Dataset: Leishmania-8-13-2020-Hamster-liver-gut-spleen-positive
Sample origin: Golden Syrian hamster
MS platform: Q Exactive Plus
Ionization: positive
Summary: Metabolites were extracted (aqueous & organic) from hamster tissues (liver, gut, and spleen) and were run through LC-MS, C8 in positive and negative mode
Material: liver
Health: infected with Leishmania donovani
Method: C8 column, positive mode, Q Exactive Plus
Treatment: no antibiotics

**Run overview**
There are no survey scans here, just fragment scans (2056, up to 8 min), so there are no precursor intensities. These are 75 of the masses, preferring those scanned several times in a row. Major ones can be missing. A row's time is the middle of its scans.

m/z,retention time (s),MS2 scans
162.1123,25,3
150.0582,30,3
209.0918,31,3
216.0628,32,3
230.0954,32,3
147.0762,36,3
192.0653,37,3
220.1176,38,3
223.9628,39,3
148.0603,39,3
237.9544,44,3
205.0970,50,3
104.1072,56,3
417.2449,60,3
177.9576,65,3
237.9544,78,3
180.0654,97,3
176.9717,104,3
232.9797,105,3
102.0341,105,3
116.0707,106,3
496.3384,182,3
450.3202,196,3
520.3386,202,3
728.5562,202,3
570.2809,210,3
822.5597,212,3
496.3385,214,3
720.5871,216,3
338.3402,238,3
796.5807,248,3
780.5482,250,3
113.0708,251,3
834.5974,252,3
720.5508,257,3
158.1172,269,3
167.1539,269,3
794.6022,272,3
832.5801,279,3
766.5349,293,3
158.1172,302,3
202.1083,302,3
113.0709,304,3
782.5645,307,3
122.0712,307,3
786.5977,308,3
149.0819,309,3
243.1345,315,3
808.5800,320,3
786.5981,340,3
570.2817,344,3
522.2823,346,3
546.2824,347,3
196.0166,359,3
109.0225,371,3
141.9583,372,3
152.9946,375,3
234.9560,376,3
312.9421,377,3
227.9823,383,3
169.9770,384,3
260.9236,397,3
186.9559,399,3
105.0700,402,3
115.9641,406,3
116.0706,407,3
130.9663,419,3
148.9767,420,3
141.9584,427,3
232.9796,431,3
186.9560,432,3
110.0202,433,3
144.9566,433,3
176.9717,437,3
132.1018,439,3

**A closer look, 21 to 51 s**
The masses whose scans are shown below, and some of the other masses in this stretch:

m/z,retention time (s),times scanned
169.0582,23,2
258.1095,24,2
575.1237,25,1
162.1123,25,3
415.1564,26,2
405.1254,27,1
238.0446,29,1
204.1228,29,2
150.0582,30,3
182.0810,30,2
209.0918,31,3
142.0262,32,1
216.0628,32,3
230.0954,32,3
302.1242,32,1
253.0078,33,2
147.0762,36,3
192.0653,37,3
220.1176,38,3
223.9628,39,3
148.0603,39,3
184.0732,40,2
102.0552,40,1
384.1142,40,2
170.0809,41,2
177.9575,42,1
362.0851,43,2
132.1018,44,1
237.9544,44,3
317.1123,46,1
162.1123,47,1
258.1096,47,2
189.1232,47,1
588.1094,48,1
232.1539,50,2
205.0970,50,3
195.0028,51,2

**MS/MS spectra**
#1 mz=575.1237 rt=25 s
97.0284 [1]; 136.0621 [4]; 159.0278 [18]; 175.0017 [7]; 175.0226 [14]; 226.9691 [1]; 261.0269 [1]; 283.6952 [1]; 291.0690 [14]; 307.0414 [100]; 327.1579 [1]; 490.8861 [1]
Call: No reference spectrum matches. No formula scored well.

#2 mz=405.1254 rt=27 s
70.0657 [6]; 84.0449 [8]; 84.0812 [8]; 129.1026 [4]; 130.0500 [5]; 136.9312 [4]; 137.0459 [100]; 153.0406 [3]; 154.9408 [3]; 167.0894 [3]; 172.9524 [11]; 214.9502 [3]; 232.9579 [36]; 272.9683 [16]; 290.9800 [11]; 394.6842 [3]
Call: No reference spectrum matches. No formula scored well. Fragments with one fitting formula: 130.0500 C5H8NO3+, 84.0812 C5H10N+, 84.0449 C4H6NO+, 70.0657 C4H8N+.

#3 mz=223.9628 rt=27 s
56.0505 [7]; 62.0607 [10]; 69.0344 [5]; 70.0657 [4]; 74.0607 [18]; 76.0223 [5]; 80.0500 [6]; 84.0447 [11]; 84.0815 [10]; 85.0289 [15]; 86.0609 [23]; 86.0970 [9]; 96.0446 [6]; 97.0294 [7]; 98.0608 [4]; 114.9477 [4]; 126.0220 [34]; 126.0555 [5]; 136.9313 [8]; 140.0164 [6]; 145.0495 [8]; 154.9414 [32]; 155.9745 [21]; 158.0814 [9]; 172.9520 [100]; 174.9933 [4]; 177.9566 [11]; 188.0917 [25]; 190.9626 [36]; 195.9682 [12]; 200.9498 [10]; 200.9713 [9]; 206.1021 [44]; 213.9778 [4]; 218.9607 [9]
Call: Reads as inorganic or metal-containing ion. Confidence 0.80.

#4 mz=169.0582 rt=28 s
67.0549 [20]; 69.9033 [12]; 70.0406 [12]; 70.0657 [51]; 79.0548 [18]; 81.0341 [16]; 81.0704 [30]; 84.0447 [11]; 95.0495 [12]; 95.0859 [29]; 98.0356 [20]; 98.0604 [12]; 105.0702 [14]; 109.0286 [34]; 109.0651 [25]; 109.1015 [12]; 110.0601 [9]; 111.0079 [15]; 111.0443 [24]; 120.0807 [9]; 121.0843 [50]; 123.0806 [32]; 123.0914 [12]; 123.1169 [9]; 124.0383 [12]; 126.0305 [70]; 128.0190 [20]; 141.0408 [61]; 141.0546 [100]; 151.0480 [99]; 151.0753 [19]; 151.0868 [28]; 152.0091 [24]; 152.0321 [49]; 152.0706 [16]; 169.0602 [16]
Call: Fragments: 152.0321 C5H7NNaO3+, 151.0480 C5H8N2NaO2+, 70.0657 C4H8N+. Composition C5H10N2NaO3+; not identified further.

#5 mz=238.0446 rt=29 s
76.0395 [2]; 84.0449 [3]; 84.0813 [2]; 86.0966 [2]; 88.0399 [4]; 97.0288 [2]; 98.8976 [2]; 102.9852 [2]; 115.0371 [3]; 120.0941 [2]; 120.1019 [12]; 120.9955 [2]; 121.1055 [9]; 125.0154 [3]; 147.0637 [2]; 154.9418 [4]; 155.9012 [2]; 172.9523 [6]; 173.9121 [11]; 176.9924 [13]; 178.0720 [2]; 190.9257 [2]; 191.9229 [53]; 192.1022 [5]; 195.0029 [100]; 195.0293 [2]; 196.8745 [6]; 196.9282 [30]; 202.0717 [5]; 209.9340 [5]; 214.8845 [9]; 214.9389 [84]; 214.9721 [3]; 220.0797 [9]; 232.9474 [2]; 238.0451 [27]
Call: Likely glycerol-3-phosphoethanolamine, NCCOP(=O)(O)OCC(O)CO (C5H14NO6P, [M+Na]+). Much of the strong signal is not assigned to this ion.

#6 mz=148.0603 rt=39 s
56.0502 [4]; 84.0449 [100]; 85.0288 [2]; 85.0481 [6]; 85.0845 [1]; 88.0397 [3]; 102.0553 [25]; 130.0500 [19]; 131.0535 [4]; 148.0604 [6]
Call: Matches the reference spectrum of glutamic acid. Formula C5H9NO4, ion [M+H]+, structure NC(CCC(=O)O)C(=O)O.

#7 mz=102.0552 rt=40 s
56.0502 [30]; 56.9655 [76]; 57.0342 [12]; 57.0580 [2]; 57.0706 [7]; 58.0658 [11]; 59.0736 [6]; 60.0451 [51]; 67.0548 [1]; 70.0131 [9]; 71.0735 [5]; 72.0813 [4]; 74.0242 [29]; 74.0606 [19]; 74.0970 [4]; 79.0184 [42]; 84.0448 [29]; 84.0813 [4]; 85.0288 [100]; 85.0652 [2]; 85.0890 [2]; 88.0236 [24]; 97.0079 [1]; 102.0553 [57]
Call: Composition C4H8NO2+; not identified further. Possibly formed in the source. Confidence 0.92.

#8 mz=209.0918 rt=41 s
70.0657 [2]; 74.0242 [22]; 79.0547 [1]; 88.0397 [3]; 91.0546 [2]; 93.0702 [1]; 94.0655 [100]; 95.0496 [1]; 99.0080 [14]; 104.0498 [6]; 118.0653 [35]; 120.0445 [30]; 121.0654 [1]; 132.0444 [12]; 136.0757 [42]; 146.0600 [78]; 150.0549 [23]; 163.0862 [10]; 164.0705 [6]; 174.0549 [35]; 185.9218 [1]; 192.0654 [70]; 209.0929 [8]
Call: The precursor loses H3N (ammonia) to 192.0654. Level 2: Kynurenine | C10H12N2O3 | [M+H]+ | c1(N)ccccc1C(=O)CC(N)C(=O)O

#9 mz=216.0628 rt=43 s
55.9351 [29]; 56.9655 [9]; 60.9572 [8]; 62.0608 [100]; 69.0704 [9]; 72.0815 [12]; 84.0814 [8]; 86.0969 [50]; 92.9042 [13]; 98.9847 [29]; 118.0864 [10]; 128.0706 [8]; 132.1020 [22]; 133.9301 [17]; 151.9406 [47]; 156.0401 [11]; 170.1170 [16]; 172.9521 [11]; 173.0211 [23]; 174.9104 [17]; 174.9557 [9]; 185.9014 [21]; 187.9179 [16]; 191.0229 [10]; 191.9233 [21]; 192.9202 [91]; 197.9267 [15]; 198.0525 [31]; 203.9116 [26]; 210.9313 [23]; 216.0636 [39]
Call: This mass peaks at the same time as that of scan 5, and together they fit one molecule, C5H14NO6P, as [M+Na]+ there and [M+H]+ here. Likely glycerol-3-phosphoethanolamine, NCCOP(=O)(O)OCC(O)CO (C5H14NO6P, [M+H]+).

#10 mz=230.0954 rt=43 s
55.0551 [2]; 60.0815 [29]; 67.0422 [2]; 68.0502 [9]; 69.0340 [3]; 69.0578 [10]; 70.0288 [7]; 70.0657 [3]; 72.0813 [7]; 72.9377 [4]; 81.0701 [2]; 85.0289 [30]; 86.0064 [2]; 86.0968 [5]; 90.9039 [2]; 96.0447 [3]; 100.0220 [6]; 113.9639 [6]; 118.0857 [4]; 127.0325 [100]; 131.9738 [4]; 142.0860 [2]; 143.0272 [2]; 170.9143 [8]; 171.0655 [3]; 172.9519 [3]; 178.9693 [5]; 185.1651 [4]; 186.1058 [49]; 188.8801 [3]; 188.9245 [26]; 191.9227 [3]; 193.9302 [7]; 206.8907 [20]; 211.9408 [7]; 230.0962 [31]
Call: Losses: CO2 (carbon dioxide) to 186.1058. Tentative: Ergothioneine (C9H15N3O2S, [M+H]+), C[N+](C)(C)C(Cc1c[nH]c(=S)[nH]1)C(=O)[O-], or a close isomer.

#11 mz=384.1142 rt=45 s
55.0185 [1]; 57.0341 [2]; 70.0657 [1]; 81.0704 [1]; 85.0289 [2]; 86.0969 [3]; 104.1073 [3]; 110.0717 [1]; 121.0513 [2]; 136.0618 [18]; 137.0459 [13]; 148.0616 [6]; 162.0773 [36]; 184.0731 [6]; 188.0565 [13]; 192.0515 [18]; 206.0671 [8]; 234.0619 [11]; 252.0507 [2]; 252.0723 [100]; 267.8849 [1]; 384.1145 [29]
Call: Level 2: S-N6-succinyladenosine | C14H17N5O8 | [M+H]+ | O=C(O)CC(Nc1ncnc2c1ncn2C1OC(CO)C(O)C1O)C(=O)O

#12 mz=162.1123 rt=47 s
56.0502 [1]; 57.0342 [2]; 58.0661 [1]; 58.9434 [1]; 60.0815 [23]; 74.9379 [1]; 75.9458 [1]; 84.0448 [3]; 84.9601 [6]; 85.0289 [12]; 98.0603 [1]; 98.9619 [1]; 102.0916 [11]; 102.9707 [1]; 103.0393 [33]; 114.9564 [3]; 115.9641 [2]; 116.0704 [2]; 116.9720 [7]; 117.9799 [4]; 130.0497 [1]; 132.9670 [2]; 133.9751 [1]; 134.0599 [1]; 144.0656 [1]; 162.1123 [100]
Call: Composition C7H16NO3+; not identified further. Confidence 1.00.

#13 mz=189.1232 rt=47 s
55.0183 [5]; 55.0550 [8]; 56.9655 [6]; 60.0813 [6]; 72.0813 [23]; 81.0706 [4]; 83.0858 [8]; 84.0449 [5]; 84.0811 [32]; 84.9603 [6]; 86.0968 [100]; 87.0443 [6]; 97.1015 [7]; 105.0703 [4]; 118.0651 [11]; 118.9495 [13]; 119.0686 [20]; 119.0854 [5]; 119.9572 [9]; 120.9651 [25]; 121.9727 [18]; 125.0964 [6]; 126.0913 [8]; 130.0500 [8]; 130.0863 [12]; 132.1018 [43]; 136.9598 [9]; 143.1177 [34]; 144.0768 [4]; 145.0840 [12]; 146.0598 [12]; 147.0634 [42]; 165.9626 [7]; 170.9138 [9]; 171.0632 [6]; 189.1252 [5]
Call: Ion C8H17N2O3+, likely [M+H]+ of C8H16N2O3; structure open. Confidence 0.93.
Possible structures for C8H16N2O3 [M+H]+ (probability):
- 18% Gly-Ile, CCC(C)C(NC(=O)CN)C(=O)O
- 6% Gly-Leu, CC(C)CC(NC(=O)CN)C(=O)O
- 76% other

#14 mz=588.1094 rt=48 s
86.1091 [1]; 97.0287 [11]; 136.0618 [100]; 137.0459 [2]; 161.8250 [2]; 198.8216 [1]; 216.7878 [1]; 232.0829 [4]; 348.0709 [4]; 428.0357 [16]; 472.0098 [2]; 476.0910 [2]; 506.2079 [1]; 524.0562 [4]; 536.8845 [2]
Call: Likely CCOC1OC(COP(=O)(O)OP(=O)(O)OCC2OC(n3cnc4c(N)ncnc43)C(O)C2O)C(O)C1O or a close isomer (C17H27N5O14P2, [M+H]+). Confidence 0.70.

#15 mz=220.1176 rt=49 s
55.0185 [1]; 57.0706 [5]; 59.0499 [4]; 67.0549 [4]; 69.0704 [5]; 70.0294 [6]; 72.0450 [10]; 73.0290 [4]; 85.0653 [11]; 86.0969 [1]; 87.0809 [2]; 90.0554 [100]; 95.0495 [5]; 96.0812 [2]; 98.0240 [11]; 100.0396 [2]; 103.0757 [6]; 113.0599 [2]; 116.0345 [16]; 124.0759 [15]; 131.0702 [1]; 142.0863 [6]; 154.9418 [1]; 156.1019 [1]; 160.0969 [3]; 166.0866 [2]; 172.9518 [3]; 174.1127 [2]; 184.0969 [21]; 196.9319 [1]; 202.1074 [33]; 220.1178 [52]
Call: Assigned ions: 202.1074 C9H16NO4+, 184.0969 C9H14NO3+, 116.0345 C4H6NO3+, 90.0554 C3H8NO2+. Neutral formula C9H17NO5 ([M+H]+); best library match pantothenic acid, SMILES CC(C)(CO)C(O)C(=O)NCCC(=O)O.

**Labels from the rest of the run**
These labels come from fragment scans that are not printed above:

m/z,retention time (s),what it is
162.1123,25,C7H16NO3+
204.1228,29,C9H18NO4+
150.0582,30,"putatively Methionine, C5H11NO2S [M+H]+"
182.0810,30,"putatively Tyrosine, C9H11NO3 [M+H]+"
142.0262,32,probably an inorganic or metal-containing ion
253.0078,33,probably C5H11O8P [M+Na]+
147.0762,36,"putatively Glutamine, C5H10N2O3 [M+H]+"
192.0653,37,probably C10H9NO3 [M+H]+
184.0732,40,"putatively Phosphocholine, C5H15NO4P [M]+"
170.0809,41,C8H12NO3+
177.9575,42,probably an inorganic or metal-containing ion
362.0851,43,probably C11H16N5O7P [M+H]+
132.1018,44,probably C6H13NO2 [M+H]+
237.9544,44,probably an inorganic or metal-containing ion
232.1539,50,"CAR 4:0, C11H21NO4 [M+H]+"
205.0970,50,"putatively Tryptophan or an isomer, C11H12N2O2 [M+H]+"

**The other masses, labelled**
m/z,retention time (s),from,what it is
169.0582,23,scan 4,probably C5H10N2NaO3+
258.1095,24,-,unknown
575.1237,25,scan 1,unknown
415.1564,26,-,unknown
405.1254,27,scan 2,unknown
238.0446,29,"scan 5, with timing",probably [M+Na]+ of the molecule that gives 216.0628 (likely glycerol-3-phosphoethanolamine)
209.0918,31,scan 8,"putatively Kynurenine, C10H12N2O3 [M+H]+"
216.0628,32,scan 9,"likely glycerol-3-phosphoethanolamine, C5H14NO6P [M+H]+"
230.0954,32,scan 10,"tentatively Ergothioneine or an isomer, C9H15N3O2S [M+H]+"
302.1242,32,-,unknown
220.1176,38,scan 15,"putatively pantothenic acid, C9H17NO5 [M+H]+"
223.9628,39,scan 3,probably an inorganic or metal-containing ion
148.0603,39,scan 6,"putatively glutamic acid, C5H9NO4 [M+H]+"
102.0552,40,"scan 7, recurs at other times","C4H8NO2+ (perhaps background, or a peak's tail)"
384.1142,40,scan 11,"putatively S-N6-succinyladenosine, C14H17N5O8 [M+H]+"
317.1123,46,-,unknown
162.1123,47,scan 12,C7H16NO3+
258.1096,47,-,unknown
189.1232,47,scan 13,probably C8H16N2O3 [M+H]+
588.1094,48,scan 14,"likely CCOC1OC(COP(=O)(O)OP(=O)(O)OCC2OC(n3cnc4c(N)ncnc43)C(O)C2O)C(O)C1O or an isomer, C17H27N5O14P2 [M+H]+"
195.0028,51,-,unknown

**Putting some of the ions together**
- At 32 s, 2 masses probably come from one molecule, likely glycerol-3-phosphoethanolamine (C5H14NO6P): 216.0628 [M+H]+ and 238.0446 [M+Na]+.